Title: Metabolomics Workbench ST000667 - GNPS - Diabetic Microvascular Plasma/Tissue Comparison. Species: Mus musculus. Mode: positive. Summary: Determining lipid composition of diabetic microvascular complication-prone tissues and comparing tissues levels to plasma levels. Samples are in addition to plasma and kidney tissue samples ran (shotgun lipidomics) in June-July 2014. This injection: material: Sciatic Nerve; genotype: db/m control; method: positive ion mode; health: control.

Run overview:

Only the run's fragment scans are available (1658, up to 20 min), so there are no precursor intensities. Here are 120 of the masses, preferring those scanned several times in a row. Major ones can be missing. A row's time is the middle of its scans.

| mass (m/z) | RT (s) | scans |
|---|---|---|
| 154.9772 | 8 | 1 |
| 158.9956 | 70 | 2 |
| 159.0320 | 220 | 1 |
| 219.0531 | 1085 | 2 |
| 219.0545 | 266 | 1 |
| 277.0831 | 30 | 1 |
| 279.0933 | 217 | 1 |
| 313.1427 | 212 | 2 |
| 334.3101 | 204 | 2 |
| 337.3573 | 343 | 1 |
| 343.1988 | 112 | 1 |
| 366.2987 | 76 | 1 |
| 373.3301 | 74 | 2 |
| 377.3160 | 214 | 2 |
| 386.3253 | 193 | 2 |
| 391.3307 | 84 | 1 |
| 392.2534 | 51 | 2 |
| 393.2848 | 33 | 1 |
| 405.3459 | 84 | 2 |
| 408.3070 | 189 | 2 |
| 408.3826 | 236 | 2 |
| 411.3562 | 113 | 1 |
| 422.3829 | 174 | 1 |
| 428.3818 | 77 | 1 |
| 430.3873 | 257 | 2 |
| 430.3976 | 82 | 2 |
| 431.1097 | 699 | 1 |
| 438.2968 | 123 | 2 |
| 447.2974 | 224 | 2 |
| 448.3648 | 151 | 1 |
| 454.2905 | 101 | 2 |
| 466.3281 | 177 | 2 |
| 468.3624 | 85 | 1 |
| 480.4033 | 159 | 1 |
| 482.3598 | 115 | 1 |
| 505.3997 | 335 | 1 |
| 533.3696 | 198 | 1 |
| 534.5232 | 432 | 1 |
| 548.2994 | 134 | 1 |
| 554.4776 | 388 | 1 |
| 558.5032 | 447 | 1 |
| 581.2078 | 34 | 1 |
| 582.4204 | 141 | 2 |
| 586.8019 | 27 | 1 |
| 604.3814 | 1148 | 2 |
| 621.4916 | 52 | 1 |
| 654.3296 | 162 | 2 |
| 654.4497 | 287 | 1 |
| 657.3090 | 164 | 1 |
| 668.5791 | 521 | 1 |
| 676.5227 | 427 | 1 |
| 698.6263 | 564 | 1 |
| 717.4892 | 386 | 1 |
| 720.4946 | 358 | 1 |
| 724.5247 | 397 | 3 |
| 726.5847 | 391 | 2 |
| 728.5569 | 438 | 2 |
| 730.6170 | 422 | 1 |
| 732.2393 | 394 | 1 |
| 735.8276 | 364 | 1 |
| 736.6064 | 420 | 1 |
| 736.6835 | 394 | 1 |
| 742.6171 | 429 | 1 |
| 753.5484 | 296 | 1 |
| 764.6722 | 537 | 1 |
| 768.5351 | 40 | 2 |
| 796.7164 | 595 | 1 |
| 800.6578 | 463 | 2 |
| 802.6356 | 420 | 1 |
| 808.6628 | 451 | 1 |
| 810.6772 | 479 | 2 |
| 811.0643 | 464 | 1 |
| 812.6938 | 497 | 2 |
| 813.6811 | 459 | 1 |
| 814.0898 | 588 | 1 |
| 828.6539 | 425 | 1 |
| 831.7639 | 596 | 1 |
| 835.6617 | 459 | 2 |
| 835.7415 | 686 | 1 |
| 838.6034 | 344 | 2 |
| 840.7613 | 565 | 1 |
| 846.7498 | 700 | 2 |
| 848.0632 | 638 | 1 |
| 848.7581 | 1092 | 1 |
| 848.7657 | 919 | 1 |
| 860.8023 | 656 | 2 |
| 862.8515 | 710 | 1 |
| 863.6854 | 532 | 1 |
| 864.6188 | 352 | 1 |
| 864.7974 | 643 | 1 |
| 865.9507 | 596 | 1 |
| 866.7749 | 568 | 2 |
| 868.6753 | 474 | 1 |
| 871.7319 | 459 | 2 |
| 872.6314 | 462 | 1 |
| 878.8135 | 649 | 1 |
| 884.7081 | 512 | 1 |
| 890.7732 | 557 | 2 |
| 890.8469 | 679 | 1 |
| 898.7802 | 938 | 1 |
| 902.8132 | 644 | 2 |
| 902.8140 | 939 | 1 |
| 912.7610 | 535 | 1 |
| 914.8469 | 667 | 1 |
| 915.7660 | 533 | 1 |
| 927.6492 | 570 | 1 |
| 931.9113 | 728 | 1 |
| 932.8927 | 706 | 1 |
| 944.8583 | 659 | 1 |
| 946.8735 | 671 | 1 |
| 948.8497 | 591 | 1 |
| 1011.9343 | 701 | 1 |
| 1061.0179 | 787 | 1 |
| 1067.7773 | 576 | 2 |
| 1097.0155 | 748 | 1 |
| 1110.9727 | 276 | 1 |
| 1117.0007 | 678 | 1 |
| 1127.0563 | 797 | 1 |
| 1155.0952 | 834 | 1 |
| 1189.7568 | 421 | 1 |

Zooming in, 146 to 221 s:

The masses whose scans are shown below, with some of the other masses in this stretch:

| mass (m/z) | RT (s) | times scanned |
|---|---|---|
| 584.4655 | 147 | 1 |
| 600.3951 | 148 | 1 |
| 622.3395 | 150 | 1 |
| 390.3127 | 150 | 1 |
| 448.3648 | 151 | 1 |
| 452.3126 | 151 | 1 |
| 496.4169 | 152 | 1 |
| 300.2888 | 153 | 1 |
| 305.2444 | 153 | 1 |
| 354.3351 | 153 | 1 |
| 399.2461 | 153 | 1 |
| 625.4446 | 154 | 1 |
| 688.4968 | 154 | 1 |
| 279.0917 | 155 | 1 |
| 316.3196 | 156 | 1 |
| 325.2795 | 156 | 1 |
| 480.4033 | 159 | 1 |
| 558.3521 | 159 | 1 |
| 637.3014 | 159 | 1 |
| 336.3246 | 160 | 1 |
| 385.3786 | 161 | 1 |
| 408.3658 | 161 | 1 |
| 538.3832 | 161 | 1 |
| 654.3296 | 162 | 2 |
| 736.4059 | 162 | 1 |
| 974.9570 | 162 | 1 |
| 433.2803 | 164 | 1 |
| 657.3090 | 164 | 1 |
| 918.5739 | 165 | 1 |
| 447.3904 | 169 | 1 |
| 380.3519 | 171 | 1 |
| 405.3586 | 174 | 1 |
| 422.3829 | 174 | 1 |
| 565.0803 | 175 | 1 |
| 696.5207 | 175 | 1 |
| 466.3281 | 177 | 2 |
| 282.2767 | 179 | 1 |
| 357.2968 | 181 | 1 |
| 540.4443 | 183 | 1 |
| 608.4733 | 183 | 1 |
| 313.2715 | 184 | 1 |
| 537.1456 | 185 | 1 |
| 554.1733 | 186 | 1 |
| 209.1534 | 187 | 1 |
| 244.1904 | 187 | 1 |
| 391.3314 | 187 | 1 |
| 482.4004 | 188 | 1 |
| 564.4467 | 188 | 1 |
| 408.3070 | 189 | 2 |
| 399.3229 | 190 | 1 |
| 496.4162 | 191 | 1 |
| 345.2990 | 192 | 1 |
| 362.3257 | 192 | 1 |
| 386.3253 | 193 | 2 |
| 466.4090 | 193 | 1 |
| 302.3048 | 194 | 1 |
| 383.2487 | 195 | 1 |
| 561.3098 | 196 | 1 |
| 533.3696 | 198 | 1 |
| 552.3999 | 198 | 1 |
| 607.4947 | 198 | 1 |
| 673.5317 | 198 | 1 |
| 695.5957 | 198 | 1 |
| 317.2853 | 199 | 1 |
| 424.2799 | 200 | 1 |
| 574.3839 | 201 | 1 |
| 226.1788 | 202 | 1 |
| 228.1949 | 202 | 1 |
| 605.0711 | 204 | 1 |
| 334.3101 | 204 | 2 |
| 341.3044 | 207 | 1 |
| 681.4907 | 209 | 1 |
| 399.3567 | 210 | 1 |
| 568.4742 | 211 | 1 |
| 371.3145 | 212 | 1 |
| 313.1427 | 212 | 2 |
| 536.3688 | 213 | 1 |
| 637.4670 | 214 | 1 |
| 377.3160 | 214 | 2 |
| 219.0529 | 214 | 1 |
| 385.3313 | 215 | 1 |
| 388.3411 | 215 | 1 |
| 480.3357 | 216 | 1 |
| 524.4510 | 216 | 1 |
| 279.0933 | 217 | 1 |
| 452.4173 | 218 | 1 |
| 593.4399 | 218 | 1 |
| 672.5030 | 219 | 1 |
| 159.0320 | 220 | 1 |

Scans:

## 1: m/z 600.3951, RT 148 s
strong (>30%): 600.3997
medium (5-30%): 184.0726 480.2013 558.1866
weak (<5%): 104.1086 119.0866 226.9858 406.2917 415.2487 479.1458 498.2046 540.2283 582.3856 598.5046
Neutral losses: H2O to 582.3856. Fragments with one fitting formula: 119.0866 C9H11+.

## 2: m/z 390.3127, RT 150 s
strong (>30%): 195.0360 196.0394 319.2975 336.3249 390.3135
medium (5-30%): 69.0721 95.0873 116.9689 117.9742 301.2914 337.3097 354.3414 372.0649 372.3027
Neutral losses: H2O to 372.3027.

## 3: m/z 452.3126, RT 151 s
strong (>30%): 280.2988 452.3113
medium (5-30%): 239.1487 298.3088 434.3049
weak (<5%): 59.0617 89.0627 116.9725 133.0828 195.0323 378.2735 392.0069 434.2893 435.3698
A weak lead: LPE O-17:1, C22H46NO6P, [M+H]+. (p = 0.61).
Fragment ions:
  452.3113 = C22H47NO6P+ precursor
  434.3049 = C22H45NO5P+ (loss of H2O)
  298.3088 = C19H40NO+
  280.2988 = C19H38N+

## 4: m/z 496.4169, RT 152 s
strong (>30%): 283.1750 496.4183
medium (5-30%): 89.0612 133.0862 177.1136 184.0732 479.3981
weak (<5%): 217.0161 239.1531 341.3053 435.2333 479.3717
Ion C26H58NO7+, likely [M+NH4]+ of C26H54O7; structure open. This scan alone may not settle the call. (p = 0.70).
Fragment ions:
  496.4183 = C26H58NO7+ precursor
  283.1750 = C12H27O7+
Structure candidates for C26H54O7 [M+NH4]+, most likely first:
  3,6,9,12,15,18-Hexaoxadotriacontan-1-ol, CCCCCCCCCCCCCCOCCOCCOCCOCCOCCOCCO: 31%
  none of these: 69%

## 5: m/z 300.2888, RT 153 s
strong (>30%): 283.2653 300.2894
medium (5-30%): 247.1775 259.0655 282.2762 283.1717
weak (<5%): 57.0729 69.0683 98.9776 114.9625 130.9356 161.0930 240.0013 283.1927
Composition C18H38NO2+; not identified further. This scan alone may not settle the call.

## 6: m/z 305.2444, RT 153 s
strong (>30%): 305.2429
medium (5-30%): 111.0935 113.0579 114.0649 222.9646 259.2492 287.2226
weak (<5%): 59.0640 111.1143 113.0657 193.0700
Tentative composition C18H34NaO2+. This ion alone may not settle the call.

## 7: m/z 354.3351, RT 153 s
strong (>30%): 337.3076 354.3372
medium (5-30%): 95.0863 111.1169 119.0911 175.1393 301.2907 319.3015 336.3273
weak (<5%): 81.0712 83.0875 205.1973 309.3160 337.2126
Composition C22H44NO2+; not identified further.

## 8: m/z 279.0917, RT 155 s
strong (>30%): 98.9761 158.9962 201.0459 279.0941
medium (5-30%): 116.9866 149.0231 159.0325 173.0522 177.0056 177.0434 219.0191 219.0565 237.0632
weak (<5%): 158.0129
Composition C18H16OP+; not identified further. Much of the strong signal is not assigned to this ion.

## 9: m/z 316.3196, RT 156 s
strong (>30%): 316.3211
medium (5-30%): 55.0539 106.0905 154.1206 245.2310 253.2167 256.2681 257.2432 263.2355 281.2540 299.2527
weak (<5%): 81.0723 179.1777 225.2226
Tentative composition C19H42NO2+. This spectrum alone may not be enough to confirm it.

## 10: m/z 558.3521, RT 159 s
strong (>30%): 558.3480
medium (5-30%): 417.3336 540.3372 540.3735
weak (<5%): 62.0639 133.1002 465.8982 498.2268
Lipid: LPE 24:4 (C29H52NO7P, [M+H]+).
Fragment ions:
  417.3336 = C27H45O3+
  133.1002 = C10H13+

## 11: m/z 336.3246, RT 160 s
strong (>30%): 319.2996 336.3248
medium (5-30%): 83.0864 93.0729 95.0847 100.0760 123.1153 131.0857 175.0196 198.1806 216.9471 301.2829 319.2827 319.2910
Composition C22H42NO+; not identified further.

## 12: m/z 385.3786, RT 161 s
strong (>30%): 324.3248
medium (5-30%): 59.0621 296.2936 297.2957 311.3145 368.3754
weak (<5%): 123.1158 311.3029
Ranked ion formulas (unconfirmed): C23H49N2O2+ 0.11.

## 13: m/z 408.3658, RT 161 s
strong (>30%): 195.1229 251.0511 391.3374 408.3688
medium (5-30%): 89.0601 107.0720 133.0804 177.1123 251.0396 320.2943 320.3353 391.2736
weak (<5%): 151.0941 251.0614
Composition C22H50NO5+; not identified further. This scan alone may not settle the call.

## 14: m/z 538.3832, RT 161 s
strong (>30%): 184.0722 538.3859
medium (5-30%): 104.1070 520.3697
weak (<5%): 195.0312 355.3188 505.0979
Level 3: LPC 19:0 | C27H56NO7P | [M+H]+.
Fragment ions:
  538.3859 = C27H57NO7P+ precursor
  355.3188 = C22H43O3+
  184.0722 = C5H15NO4P+
  104.1070 = C5H14NO+

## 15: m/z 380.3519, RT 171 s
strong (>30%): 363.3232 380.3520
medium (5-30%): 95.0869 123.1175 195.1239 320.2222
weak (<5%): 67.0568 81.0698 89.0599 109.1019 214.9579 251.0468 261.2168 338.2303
Tentative composition C24H46NO2+. This scan alone may not settle the call.

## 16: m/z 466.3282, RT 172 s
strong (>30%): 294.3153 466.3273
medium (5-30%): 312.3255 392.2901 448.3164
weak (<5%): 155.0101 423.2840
Ion C23H49NO6P+, likely [M+H]+ of C23H48NO6P; structure open. (p = 0.98).
Fragment ions:
  466.3273 = C23H49NO6P+ precursor
  448.3164 = C23H47NO5P+ (loss of H2O)
  392.2901 = C20H43NO4P+ (loss of C3H6O2)
  312.3255 = C20H42NO+
  294.3153 = C20H40N+

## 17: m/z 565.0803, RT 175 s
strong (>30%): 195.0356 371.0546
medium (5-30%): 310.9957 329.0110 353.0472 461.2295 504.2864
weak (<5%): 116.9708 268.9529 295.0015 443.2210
Ranked ion formulas (unconfirmed): C16H27N2O16P2+ 0.09.

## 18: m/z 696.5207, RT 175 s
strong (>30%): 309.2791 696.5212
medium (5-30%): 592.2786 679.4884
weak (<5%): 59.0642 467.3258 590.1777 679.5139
Tentatively CCCCCCCCC=CCCCCCCCC(=O)OCCOCCOCCOCCOCCOCCOCCOCCOCCO or a related isomer (C36H70O11, [M+NH4]+). This scan alone may not settle the call. (p = 0.57).
Fragment ions:
  696.5212 = C36H74NO11+ precursor
  309.2791 = C20H37O2+

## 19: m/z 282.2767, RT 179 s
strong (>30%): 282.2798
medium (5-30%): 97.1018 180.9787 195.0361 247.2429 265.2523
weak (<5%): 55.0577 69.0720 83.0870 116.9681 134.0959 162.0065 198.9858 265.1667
Composition C18H36NO+; not identified further. This scan alone may not settle the call.

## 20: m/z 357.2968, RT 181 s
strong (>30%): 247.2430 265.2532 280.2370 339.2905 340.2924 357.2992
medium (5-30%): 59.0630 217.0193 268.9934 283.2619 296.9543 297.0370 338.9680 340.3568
Composition C21H41O4+; not identified further.

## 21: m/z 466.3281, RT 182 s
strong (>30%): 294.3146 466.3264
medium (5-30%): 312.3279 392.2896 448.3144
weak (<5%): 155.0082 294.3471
Ion C23H49NO6P+, likely [M+H]+ of C23H48NO6P; structure open. (p = 0.98). Class: Glycerophospholipids.
Fragment ions:
  466.3264 = C23H49NO6P+ precursor
  312.3279 = C20H42NO+
  294.3146 = C20H40N+

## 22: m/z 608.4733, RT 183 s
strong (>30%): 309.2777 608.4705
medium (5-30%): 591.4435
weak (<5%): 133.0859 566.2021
Ion C32H66NO9+, likely [M+NH4]+ of C32H62O9; structure open. (p = 1.00). Class: Fatty Acyls.
Fragment ions:
  608.4705 = C32H66NO9+ precursor
  591.4435 = C32H63O9+ (loss of NH3)
  309.2777 = C20H37O2+
Structure candidates for C32H62O9 [M+NH4]+, most likely first:
  CCCCCCCCC=CCCCCCCCC(=O)OCCOCCOCCOCCOCCOCCOCCO (in silico): 16%
  none of these: 84%

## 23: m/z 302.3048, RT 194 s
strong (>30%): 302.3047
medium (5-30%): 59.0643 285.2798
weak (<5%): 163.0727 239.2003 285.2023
Composition C18H40NO2+; not identified further. (p = 1.00).
Fragment ions:
  302.3047 = C18H40NO2+ precursor
  285.2798 = C18H37O2+ (loss of NH3)
Structure candidates for C18H36O2 [M+NH4]+, most likely first:
  stearic acid, CCCCCCCCCCCCCCCCCC(=O)O: 32%
  none of these: 68%

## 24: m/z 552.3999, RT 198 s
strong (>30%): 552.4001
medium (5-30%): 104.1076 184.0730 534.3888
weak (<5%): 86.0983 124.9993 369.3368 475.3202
lysophosphatidylcholine; LPC 20:0; C28H58NO7P; [M+H]+.
Fragment ions:
  552.4001 = C28H59NO7P+ precursor
  534.3888 = C28H57NO6P+ (loss of H2O)
  369.3368 = C23H45O3+
  184.0730 = C5H15NO4P+
  124.9993 = C2H6O4P+
  104.1076 = C5H14NO+

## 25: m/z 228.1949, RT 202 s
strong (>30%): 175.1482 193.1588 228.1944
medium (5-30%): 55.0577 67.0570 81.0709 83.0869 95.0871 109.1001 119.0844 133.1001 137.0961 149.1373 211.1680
Composition C13H26NO2+; not identified further. (p = 1.00).
Fragment ions:
  228.1944 = C13H26NO2+ precursor
  211.1680 = C13H23O2+ (loss of NH3)
  193.1588 = C13H21O+ (loss of H2O + NH3)
  175.1482 = C13H19+ (loss of 2 H2O + NH3)
  133.1001 = C10H13+
  109.1001 = C8H13+
  81.0709 = C6H9+

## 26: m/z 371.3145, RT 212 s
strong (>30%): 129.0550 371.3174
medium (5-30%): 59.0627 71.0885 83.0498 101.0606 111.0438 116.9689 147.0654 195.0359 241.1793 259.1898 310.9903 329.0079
Ion C22H43O4+, likely [M+H]+ of C22H42O4; structure open. (p = 0.97). Class: Fatty Acyls.
Fragment ions:
  371.3174 = C22H43O4+ precursor
  259.1898 = C14H27O4+
  241.1793 = C14H25O3+
  147.0654 = C6H11O4+
  129.0550 = C6H9O3+
  111.0438 = C6H7O2+
  101.0606 = C5H9O2+
  83.0498 = C5H7O+

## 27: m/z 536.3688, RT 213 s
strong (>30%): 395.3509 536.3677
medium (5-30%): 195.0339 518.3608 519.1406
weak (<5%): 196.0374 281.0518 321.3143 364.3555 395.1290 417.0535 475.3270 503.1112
LPE 22:1, C27H54NO7P, [M+H]+; lysophosphatidylethanolamine by its class-specific fragments.
Fragment ions:
  536.3677 = C27H55NO7P+ precursor
  518.3608 = C27H53NO6P+ (loss of H2O)
  395.3509 = C25H47O3+
  364.3555 = C24H46NO+
  321.3143 = C22H41O+

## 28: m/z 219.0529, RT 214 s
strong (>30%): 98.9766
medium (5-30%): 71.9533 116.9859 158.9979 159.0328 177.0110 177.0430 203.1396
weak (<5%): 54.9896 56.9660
Likely metal adduct ion. (p = 0.60)

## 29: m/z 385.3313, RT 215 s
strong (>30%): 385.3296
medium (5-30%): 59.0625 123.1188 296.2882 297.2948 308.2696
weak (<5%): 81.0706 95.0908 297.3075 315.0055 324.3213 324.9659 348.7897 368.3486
Fragments with one fitting formula: 81.0706 C6H9+.

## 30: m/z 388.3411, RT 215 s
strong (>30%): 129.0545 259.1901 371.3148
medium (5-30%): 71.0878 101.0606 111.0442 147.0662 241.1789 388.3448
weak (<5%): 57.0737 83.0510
Elutes with scan 26, and together they fit one molecule, C22H42O4, as [M+H]+ there and [M+NH4]+ here. Likely Di(2-ethylhexyl) adipate, CCCCC(CC)COC(=O)CCCCC(=O)OCC(CC)CCCC (C22H42O4, [M+NH4]+). (p = 0.74). Class: Fatty Acyls.
Fragment ions:
  388.3448 = C22H46NO4+ precursor
  371.3148 = C22H43O4+ (loss of NH3)
  259.1901 = C14H27O4+ from *OC(=O)CCCCC(=O)OCC(CC)CCCC
  147.0662 = C6H11O4+
  129.0545 = C6H9O3+
  111.0442 = C6H7O2+
  101.0606 = C5H9O2+
Structure candidates for C22H42O4 [M+NH4]+, most likely first:
  Di(2-ethylhexyl) adipate, CCCCC(CC)COC(=O)CCCCC(=O)OCC(CC)CCCC: 74%
  Dioctyl adipate, CCCCCCCCOC(=O)CCCCC(=O)OCCCCCCCC: 7%
  none of these: 19%

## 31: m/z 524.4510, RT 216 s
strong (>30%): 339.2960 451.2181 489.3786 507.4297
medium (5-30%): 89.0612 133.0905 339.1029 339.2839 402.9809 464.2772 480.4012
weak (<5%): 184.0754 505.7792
Tentative composition C28H62NO7+. This scan alone may not settle the call.

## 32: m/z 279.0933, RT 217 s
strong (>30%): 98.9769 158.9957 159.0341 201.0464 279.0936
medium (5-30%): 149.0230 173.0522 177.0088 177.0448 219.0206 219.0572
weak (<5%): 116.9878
Composition C18H16OP+; not identified further. Much of the strong signal is not assigned to this ion.

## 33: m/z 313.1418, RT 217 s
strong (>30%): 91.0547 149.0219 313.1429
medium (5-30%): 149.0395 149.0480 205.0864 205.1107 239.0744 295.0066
[M+H]+ of C19H20O4: Benzyl butyl phthalate, CCCCOC(=O)c1ccccc1C(=O)OCc1ccccc1, or an isomer much like it. (p = 0.94). Class: Benzene and substituted derivatives.
Fragment ions:
  313.1429 = C19H21O4+ precursor
  205.0864 = C12H13O3+
  91.0547 = C7H7+
Structure candidates for C19H20O4 [M+H]+, most likely first:
  Benzyl butyl phthalate, CCCCOC(=O)c1ccccc1C(=O)OCc1ccccc1: 41%
  none of these: 59%

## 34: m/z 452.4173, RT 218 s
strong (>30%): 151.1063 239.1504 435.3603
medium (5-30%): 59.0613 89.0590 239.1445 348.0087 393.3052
Fragments with one fitting formula: 89.0590 C4H9O2+, 59.0613 C2H7N2+.

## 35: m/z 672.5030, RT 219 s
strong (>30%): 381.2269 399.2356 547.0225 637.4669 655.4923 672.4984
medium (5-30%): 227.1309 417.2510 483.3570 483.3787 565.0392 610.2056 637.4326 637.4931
Neutral losses: H2O + NH3 to 637.4669.

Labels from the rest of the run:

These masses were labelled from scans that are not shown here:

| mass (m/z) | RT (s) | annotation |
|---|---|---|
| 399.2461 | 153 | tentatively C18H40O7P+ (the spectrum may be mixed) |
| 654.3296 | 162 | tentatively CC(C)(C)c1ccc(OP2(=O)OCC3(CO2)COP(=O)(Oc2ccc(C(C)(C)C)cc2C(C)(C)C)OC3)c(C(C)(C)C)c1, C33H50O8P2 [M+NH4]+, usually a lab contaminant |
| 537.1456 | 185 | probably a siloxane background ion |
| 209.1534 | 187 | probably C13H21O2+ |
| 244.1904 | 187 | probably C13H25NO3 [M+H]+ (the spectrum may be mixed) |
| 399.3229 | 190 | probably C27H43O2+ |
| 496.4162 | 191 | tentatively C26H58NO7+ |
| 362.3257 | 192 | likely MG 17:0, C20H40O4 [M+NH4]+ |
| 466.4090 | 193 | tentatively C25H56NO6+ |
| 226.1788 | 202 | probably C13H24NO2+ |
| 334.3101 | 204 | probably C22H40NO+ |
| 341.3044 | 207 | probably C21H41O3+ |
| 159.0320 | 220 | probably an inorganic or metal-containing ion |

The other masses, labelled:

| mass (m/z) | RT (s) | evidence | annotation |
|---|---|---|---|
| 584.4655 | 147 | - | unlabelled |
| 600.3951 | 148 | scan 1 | unlabelled |
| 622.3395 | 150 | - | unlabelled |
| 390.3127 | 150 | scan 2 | unlabelled |
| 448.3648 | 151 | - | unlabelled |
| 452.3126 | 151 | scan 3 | tentatively LPE O-17:1, C22H46NO6P [M+H]+ |
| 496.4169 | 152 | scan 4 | probably C26H54O7 [M+NH4]+ |
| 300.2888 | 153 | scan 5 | probably C18H38NO2+ |
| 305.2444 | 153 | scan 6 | tentatively C18H34NaO2+ |
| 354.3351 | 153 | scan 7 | probably C22H44NO2+ |
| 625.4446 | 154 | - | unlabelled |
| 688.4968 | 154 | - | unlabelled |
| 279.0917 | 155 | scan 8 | probably C18H16OP+ (the spectrum may be mixed) |
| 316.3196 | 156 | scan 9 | tentatively C19H42NO2+ |
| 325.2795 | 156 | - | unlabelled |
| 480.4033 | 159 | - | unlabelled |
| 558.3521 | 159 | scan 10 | LPE 24:4, C29H52NO7P [M+H]+ |
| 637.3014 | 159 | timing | probably [M+H]+ of the molecule that gives 654.3296 (C33H50O8P2), usually a lab contaminant |
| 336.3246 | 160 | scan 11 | probably C22H42NO+ |
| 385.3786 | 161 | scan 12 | unlabelled |
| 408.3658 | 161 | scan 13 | probably C22H50NO5+ |
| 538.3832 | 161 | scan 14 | LPC 19:0, C27H56NO7P [M+H]+ |
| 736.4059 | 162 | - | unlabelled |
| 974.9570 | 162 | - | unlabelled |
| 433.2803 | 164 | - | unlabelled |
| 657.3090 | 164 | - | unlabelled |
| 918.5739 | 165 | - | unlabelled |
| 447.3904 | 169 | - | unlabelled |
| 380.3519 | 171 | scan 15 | tentatively C24H46NO2+ |
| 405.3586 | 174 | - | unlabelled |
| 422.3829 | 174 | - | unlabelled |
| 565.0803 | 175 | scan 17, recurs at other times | unlabelled (perhaps background, or a peak's tail) |
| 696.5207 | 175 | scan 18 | tentatively CCCCCCCCC=CCCCCCCCC(=O)OCCOCCOCCOCCOCCOCCOCCOCCOCCO or an isomer, C36H70O11 [M+NH4]+, usually a lab contaminant |
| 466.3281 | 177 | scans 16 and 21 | probably C23H48NO6P [M+H]+ |
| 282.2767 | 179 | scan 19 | probably C18H36NO+ |
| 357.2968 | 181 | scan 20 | probably C21H41O4+ |
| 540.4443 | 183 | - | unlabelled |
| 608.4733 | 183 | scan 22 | probably C32H62O9 [M+NH4]+ |
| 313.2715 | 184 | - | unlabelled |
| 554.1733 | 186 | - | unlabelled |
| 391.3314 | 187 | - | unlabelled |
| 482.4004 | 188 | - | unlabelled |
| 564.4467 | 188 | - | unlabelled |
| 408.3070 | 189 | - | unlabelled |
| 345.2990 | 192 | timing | probably [M+H]+ of the molecule that gives 362.3257 (likely MG 17:0) |
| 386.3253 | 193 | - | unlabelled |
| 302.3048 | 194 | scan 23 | C18H40NO2+ |
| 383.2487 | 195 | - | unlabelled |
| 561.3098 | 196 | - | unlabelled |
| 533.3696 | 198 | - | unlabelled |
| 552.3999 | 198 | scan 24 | LPC 20:0, C28H58NO7P [M+H]+ |
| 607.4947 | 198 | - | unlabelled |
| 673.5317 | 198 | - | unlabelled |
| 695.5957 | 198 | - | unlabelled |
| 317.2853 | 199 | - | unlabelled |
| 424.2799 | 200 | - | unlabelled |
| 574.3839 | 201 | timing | probably [M+Na]+ of the molecule that gives 552.3999 (LPC 20:0) |
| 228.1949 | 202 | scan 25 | C13H26NO2+ |
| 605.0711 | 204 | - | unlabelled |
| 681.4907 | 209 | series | probably a PEG-type polymer or detergent, in a series with steps of C2H4O |
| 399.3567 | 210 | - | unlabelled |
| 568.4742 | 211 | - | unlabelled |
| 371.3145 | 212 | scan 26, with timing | probably [M+H]+ of the molecule that gives 388.3411 (likely Di(2-ethylhexyl) adipate), usually a lab contaminant |
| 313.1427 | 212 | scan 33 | Benzyl butyl phthalate or an isomer, C19H20O4 [M+H]+, usually a lab contaminant |
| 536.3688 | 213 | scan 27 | LPE 22:1, C27H54NO7P [M+H]+ |
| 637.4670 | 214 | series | probably a PEG-type polymer or detergent, in a series with steps of C2H4O |
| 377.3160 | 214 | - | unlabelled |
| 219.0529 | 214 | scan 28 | probably a metal adduct ion |
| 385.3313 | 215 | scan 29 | unlabelled |
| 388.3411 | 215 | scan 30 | likely Di(2-ethylhexyl) adipate, C22H42O4 [M+NH4]+, usually a lab contaminant |
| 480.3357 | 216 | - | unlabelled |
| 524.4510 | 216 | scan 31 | tentatively C28H62NO7+ |
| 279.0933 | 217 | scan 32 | probably C18H16OP+ (the spectrum may be mixed) |
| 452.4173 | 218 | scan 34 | unlabelled |
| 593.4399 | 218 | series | probably a PEG-type polymer or detergent, in a series with steps of C2H4O |
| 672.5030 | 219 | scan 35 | unlabelled |

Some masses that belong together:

- At 162 s, 2 masses probably come from one molecule, tentatively CC(C)(C)c1ccc(OP2(=O)OCC3(CO2)COP(=O)(Oc2ccc(C(C)(C)C)cc2C(C)(C)C)OC3)c(C(C)(C)C)c1 (C33H50O8P2), usually a lab contaminant: 654.3296 [M+NH4]+ and 637.3014 [M+H]+.
- At 192 s, 2 masses probably come from one molecule, likely MG 17:0 (C20H40O4): 362.3257 [M+NH4]+ and 345.2990 [M+H]+.
- At 198 s, 2 masses probably come from one molecule, LPC 20:0 (C28H58NO7P): 552.3999 [M+H]+ and 574.3839 [M+Na]+.
- At 215 s, 2 masses probably come from one molecule, likely Di(2-ethylhexyl) adipate (C22H42O4), usually a lab contaminant: 388.3411 [M+NH4]+ and 371.3145 [M+H]+.